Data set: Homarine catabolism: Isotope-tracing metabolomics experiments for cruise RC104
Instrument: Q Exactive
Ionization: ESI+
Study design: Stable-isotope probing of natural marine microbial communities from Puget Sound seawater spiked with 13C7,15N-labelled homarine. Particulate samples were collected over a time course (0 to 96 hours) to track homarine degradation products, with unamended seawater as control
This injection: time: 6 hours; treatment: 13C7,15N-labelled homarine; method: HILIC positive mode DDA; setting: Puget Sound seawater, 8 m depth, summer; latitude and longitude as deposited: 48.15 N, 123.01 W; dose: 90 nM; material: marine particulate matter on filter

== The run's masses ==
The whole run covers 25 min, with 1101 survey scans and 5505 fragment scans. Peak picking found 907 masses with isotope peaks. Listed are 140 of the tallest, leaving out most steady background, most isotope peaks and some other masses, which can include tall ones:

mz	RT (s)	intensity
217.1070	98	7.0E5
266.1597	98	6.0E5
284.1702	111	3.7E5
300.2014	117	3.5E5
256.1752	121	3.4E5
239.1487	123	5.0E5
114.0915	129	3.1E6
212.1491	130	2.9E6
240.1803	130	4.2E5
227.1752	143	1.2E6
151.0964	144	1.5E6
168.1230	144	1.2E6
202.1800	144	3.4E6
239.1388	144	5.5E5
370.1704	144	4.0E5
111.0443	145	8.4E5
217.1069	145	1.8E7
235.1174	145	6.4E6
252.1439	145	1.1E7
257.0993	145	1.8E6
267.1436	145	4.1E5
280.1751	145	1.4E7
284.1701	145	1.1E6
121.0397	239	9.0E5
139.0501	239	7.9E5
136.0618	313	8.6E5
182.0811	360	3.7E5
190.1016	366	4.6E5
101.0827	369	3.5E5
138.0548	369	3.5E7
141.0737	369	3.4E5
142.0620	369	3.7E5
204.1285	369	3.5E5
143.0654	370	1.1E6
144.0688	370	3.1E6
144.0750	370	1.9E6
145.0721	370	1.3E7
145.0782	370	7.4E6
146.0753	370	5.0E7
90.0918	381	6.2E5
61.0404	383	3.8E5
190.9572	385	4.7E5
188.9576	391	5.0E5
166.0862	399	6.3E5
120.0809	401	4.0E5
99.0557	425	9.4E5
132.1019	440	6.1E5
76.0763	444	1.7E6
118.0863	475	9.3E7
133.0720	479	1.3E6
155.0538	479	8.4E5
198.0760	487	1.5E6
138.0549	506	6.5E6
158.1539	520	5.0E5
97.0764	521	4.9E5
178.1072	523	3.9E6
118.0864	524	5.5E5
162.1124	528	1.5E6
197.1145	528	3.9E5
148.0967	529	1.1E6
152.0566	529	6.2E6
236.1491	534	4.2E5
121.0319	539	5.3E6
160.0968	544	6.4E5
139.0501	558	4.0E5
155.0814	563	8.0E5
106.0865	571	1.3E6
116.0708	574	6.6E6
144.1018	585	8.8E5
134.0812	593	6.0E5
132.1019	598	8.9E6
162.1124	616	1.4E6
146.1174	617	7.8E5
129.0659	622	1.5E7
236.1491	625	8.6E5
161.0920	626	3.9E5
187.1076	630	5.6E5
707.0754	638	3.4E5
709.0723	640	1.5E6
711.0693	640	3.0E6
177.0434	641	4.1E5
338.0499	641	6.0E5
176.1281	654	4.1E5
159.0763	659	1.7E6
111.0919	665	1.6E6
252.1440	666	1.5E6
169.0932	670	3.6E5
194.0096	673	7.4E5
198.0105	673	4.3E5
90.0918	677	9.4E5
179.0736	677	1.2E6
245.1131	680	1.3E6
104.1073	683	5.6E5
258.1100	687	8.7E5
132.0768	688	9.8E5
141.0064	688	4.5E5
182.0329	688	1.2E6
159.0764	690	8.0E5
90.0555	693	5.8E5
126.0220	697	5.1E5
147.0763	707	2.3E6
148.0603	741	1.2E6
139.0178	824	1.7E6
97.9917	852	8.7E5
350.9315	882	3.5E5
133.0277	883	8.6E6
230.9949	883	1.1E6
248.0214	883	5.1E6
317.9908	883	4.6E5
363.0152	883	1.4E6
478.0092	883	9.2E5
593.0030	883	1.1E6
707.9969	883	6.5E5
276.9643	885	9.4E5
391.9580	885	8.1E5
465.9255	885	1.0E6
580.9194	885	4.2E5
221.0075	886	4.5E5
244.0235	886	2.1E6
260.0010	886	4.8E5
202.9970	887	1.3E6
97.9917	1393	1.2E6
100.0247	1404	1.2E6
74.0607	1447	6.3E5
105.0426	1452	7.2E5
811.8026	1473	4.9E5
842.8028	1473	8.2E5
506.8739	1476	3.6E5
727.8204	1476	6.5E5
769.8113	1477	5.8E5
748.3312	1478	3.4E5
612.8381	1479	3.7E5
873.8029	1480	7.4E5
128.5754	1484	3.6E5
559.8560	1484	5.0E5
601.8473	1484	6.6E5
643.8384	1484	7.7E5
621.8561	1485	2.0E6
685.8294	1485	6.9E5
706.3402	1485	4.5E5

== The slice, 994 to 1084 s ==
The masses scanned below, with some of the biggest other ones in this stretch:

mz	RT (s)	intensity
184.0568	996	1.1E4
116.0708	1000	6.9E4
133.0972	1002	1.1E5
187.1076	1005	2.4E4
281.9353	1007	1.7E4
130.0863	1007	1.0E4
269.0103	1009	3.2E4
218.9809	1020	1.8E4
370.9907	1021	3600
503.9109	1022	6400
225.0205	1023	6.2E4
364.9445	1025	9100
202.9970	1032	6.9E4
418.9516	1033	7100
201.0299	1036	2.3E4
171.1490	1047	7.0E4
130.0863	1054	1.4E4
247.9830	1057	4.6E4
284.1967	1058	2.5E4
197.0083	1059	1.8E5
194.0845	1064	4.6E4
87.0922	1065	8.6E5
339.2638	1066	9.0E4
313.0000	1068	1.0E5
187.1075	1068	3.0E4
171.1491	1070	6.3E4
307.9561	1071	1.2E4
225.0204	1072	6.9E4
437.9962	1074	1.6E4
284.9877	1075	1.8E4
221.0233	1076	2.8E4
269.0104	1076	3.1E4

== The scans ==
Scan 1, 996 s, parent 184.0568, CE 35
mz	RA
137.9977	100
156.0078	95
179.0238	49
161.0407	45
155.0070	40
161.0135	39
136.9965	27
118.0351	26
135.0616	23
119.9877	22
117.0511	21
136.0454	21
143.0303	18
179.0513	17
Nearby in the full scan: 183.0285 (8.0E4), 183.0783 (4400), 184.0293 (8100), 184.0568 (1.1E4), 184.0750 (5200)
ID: Unassigned. The spectrum may be mixed.

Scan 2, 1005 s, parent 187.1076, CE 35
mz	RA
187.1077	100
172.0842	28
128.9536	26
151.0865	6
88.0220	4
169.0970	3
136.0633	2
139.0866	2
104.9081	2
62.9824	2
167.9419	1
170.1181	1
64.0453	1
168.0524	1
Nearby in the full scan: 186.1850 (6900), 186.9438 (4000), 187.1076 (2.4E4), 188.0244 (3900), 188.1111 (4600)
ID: Ion formula probably C8H15N2O3+. Estimated probability 0.83.
Peak formulas, by exact mass:
187.1077: C8H15N2O3+ precursor
169.0970: C8H13N2O2+
151.0865: C8H11N2O+
139.0866: C7H11N2O+
Candidates for C8H14N2O3 [M+H]+, with the chance of each:
COC1=C(N)CC(O)(CO)CC1=N, p=0.30
CN=C1CC(O)(CO)CC(N)=C1O (in silico), p=0.05
something else, p=0.65

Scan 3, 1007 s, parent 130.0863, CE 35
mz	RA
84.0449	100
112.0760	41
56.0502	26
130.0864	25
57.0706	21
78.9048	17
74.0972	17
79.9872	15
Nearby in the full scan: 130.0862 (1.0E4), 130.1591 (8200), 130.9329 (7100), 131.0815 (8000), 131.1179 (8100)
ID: Likely formula C6H11NO2 ([M+H]+, ion C6H12NO2+). Estimated probability 0.83. The spectrum may be mixed.
Peak formulas, by exact mass:
130.0864: C6H12NO2+ precursor
112.0760: C6H10NO+
84.0449: C4H6NO+
74.0972: C4H12N+
57.0706: C4H9+
56.0502: C3H6N+

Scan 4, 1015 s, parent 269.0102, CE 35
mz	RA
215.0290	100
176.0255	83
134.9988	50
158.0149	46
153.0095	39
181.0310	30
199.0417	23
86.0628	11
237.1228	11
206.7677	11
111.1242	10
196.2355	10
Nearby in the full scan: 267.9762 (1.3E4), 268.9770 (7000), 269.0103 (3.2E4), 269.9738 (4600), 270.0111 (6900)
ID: Reads as metal adduct ion. Estimated probability 0.51.

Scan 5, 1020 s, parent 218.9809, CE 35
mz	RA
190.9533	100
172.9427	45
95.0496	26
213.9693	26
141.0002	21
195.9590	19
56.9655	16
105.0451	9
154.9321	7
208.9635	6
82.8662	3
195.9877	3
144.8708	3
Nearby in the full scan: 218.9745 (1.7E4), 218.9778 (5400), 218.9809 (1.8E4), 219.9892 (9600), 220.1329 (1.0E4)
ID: Reads as inorganic or metal-containing ion. Estimated probability 0.80. The spectrum may be mixed.

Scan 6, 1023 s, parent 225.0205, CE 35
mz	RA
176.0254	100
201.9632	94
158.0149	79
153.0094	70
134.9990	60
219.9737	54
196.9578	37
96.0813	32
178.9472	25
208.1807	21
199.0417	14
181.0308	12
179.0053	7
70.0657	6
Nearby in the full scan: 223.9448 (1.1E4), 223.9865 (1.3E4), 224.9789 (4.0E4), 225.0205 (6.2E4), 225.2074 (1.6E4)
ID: Losses from the precursor: CO2 to 181.0308.

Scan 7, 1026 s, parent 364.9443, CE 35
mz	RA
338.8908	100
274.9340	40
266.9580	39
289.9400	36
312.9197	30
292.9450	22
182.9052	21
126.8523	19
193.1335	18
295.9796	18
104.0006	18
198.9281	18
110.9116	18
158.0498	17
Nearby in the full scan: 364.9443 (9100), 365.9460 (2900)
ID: Reads as inorganic or metal-containing ion. Estimated probability 0.65.

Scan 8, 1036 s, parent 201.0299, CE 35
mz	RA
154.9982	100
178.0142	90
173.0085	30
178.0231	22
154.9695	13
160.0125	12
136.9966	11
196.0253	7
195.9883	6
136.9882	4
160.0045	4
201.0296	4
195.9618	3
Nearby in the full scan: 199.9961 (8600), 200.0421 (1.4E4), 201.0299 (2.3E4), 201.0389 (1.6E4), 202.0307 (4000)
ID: Reads as magnesium adduct ion (MgC6H11NO3S+). Estimated probability 0.65.

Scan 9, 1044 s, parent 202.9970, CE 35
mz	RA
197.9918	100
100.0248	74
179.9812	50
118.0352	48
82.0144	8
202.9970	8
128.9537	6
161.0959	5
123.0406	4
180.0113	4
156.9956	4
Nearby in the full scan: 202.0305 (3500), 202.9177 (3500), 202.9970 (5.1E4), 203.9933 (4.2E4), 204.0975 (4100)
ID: Reads as magnesium adduct ion (MgC4H7N2O4S+). Estimated probability 0.50.

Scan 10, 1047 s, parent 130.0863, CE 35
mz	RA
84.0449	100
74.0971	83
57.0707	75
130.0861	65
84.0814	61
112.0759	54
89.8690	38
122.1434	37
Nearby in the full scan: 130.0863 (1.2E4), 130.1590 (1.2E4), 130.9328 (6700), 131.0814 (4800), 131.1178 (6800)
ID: Likely formula C6H11NO2 ([M+H]+, ion C6H12NO2+). Estimated probability 0.89. The spectrum may be mixed.
Peak formulas, by exact mass:
130.0861: C6H12NO2+ precursor
112.0759: C6H10NO+
84.0814: C5H10N+
84.0449: C4H6NO+
74.0971: C4H12N+
57.0707: C4H9+
Candidates for C6H11NO2 [M+H]+, with the chance of each:
Pipecolic acid, O=C(O)C1CCCCN1, p=0.20
cycloleucine, NC1(C(=O)O)CCCC1, p=0.04
2-imino-3-methylpentanoic acid, CCC(C)C(=N)C(=O)O, p=0.04
N-(2-methylpropyl)-2-oxoacetamide, CC(C)CNC(=O)C=O, p=0.03
something else, p=0.69

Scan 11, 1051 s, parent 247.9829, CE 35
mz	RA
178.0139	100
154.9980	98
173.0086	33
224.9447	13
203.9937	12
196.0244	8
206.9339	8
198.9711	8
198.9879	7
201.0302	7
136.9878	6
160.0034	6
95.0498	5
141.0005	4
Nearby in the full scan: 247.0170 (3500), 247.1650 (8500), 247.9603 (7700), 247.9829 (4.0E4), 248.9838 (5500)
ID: Losses from the precursor: CO2 to 203.9937. Small ions: 173.0086 C6H5O6+.

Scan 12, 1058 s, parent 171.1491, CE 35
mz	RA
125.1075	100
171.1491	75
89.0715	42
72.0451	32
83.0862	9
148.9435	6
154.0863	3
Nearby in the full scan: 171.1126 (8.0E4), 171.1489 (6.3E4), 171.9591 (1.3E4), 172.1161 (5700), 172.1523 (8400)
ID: Likely formula C9H18N2O ([M+H]+, ion C9H19N2O+). A better scan would help confirm this. Estimated probability 0.90. The spectrum may be mixed.
Peak formulas, by exact mass:
171.1491: C9H19N2O+ precursor
125.1075: C7H13N2+
89.0715: C3H9N2O+
83.0862: C6H11+
72.0451: C3H6NO+
Candidates for C9H18N2O [M+H]+, with the chance of each:
3-Cyclohexyl-1,1-dimethylurea, CN(C)C(=O)NC1CCCCC1, p=0.14
something else, p=0.86

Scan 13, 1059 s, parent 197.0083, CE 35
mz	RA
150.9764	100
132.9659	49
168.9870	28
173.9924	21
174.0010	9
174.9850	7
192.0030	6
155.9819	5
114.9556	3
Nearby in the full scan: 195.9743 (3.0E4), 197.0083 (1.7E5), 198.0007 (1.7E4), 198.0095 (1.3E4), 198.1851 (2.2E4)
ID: Reads as inorganic or metal-containing ion. Estimated probability 0.80.

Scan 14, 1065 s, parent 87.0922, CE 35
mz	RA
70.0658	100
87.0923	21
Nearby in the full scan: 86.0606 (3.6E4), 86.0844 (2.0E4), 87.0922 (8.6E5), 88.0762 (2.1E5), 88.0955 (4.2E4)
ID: Likely formula C4H10N2 ([M+H]+, ion C4H11N2+). Estimated probability 0.85.
Peak formulas, by exact mass:
87.0923: C4H11N2+ precursor
70.0658: C4H8N+
Candidates for C4H10N2 [M+H]+, with the chance of each:
2-methylprop-1-ene-1,1-diamine, CC(C)=C(N)N, p=0.11
1-imino-2-methylpropan-2-amine, CC(C)(N)C=N, p=0.04
but-3-ene-1,1-diamine, C=CCC(N)N, p=0.04
2-(methylideneamino)propan-2-amine, C=NC(C)(C)N, p=0.04
pyrrolidin-3-amine, NC1CCNC1, p=0.03
something else, p=0.74

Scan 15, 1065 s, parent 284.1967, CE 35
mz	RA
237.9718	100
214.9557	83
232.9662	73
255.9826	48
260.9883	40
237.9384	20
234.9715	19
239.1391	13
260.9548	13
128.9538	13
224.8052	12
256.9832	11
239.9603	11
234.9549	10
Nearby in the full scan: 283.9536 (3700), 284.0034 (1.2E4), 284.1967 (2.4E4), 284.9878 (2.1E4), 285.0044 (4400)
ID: Reads as inorganic or metal-containing ion. Estimated probability 0.80.

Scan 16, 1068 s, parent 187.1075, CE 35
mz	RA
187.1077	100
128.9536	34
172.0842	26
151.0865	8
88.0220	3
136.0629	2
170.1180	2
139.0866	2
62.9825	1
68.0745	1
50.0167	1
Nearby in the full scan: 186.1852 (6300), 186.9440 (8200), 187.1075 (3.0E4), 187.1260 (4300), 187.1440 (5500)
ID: Ion formula probably C8H15N2O3+.

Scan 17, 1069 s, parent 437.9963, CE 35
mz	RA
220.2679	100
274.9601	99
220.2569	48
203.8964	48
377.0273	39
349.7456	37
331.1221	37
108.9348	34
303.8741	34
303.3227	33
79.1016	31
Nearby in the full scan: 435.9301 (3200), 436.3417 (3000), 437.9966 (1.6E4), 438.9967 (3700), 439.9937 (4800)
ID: Reads as inorganic or metal-containing ion. A better scan would help confirm this. Estimated probability 0.78.

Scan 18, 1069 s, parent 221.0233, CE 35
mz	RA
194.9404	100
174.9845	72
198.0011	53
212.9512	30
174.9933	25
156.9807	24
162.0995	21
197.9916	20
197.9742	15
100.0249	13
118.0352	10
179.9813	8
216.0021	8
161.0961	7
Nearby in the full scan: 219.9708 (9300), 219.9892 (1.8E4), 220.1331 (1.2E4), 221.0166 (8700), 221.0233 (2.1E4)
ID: Reads as inorganic or metal-containing ion. Estimated probability 0.80. The spectrum may be mixed.

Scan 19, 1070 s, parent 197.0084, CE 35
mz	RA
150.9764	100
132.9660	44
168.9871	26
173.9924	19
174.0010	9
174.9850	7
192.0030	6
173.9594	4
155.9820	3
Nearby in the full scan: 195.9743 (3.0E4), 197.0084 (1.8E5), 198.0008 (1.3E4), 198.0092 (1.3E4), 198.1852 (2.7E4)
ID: Reads as inorganic or metal-containing ion. Estimated probability 0.80.

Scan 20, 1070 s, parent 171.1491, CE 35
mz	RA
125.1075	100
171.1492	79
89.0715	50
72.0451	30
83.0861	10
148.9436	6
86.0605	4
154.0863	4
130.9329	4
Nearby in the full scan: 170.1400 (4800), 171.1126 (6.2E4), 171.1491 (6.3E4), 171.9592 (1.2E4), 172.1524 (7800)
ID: Likely formula C9H18N2O ([M+H]+, ion C9H19N2O+). A better scan would help confirm this. Estimated probability 0.90. The spectrum may be mixed.
Peak formulas, by exact mass:
171.1492: C9H19N2O+ precursor
125.1075: C7H13N2+
89.0715: C3H9N2O+
86.0605: C4H8NO+
83.0861: C6H11+
72.0451: C3H6NO+
Candidates for C9H18N2O [M+H]+, with the chance of each:
3-Cyclohexyl-1,1-dimethylurea, CN(C)C(=O)NC1CCCCC1, p=0.14
something else, p=0.86

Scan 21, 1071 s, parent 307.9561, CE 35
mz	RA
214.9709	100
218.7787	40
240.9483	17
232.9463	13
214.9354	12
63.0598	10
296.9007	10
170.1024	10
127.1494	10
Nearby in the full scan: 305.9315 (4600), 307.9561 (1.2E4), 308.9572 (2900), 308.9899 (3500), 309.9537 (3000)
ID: Reads as inorganic or metal-containing ion. Estimated probability 0.80.

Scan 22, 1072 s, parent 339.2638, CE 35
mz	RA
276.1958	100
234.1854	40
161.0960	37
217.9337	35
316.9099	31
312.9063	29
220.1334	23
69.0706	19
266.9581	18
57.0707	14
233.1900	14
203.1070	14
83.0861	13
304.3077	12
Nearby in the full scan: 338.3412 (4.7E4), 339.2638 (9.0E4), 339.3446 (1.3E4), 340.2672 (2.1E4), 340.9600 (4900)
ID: Ion formula probably C19H35N2O3+. Estimated probability 0.56.
Peak formulas, by exact mass:
276.1958: C17H26NO2+
234.1854: C15H24NO+
233.1900: C16H25O+
161.0960: C11H13O+
83.0861: C6H11+
69.0706: C5H9+
57.0707: C4H9+

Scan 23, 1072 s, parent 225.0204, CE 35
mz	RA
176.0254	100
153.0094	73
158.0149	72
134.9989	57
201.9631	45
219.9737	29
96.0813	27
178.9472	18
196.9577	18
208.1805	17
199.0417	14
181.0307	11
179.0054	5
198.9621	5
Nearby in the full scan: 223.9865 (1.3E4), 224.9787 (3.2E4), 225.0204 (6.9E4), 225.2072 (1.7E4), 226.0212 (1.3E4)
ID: Losses from the precursor: CO2 to 181.0307.

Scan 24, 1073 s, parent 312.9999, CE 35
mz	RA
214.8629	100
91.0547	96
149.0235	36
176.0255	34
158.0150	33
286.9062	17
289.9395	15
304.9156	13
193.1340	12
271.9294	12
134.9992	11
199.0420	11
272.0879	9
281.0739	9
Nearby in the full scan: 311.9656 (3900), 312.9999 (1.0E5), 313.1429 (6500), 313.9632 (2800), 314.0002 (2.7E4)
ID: Small ions: 91.0547 C7H7+.

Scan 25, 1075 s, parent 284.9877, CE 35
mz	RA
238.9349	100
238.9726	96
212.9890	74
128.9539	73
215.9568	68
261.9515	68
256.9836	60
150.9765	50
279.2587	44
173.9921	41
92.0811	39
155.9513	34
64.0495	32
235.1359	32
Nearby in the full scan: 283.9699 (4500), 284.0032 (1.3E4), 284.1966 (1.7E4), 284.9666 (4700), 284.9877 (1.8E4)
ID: Reads as inorganic or metal-containing ion. Estimated probability 0.65.

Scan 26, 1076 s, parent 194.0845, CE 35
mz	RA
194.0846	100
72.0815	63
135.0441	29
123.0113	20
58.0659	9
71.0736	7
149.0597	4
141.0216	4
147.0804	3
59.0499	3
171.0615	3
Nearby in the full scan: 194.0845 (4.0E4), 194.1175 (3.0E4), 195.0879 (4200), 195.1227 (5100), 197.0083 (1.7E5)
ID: Ion formula probably C7H16NO3S+. Estimated probability 0.77.
Peak formulas, by exact mass:
194.0846: C7H16NO3S+ precursor
123.0113: C3H7O3S+
72.0815: C4H10N+
59.0499: C3H7O+
58.0659: C3H8N+

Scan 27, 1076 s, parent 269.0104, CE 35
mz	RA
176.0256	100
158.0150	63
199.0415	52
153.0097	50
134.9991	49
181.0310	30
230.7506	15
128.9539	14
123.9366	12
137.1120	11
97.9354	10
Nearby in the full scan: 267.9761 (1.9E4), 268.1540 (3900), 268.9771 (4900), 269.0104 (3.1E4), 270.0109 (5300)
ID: Reads as metal adduct ion. Estimated probability 0.51.

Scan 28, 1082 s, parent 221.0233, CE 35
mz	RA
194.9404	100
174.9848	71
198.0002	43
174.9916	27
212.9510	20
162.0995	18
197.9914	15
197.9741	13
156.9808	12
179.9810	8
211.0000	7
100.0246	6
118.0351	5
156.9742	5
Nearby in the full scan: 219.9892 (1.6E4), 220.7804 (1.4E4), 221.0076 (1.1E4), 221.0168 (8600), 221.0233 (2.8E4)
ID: Reads as inorganic or metal-containing ion. A better scan would help confirm this. Estimated probability 0.78. The spectrum may be mixed.

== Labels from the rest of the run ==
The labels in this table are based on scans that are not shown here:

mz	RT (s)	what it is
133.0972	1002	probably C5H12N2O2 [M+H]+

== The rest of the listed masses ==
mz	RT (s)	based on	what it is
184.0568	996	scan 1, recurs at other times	unknown (perhaps background, or a peak's tail)
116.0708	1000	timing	probably [M+H-NH3]+ of the molecule that gives 133.0972 (C5H12N2O2)
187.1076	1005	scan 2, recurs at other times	tentatively C8H15N2O3+ (perhaps background, or a peak's tail)
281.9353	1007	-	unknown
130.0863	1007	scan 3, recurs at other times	probably C6H11NO2 [M+H]+ (the spectrum may be mixed) (perhaps background, or a peak's tail)
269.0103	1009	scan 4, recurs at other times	probably a metal adduct ion (perhaps background, or a peak's tail)
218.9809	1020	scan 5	probably an inorganic or metal-containing ion
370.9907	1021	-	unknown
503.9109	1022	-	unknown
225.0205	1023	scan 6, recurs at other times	unknown (perhaps background, or a peak's tail)
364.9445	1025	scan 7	probably an inorganic or metal-containing ion
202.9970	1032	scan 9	probably a magnesium adduct ion
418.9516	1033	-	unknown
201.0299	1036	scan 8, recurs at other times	probably a magnesium adduct ion (perhaps background, or a peak's tail)
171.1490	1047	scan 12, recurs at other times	probably C9H18N2O [M+H]+ (the spectrum may be mixed) (perhaps background, or a peak's tail)
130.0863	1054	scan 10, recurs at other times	probably C6H11NO2 [M+H]+ (the spectrum may be mixed) (perhaps background, or a peak's tail)
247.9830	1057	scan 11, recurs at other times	unknown (perhaps background, or a peak's tail)
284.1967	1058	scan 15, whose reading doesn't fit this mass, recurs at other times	unknown (perhaps background, or a peak's tail)
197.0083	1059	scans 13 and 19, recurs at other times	probably an inorganic or metal-containing ion (perhaps background, or a peak's tail)
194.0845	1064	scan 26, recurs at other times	tentatively C7H16NO3S+ (perhaps background, or a peak's tail)
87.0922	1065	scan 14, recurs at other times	probably C4H10N2 [M+H]+ (perhaps background, or a peak's tail)
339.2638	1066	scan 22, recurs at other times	tentatively C19H35N2O3+ (perhaps background, or a peak's tail)
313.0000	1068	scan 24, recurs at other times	unknown (perhaps background, or a peak's tail)
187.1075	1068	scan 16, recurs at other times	tentatively C8H15N2O3+ (perhaps background, or a peak's tail)
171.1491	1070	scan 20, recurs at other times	probably C9H18N2O [M+H]+ (the spectrum may be mixed) (perhaps background, or a peak's tail)
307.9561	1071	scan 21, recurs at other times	probably an inorganic or metal-containing ion (perhaps background, or a peak's tail)
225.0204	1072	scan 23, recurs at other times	unknown (perhaps background, or a peak's tail)
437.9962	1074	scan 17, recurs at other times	probably an inorganic or metal-containing ion (perhaps background, or a peak's tail)
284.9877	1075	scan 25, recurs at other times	probably an inorganic or metal-containing ion (perhaps background, or a peak's tail)
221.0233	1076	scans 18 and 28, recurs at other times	probably an inorganic or metal-containing ion (perhaps background, or a peak's tail)
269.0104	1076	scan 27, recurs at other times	probably a metal adduct ion (perhaps background, or a peak's tail)

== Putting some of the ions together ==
- At 1002 s, 2 masses probably come from one molecule, C5H12N2O2: 133.0972 [M+H]+ and 116.0708 [M+H-NH3]+.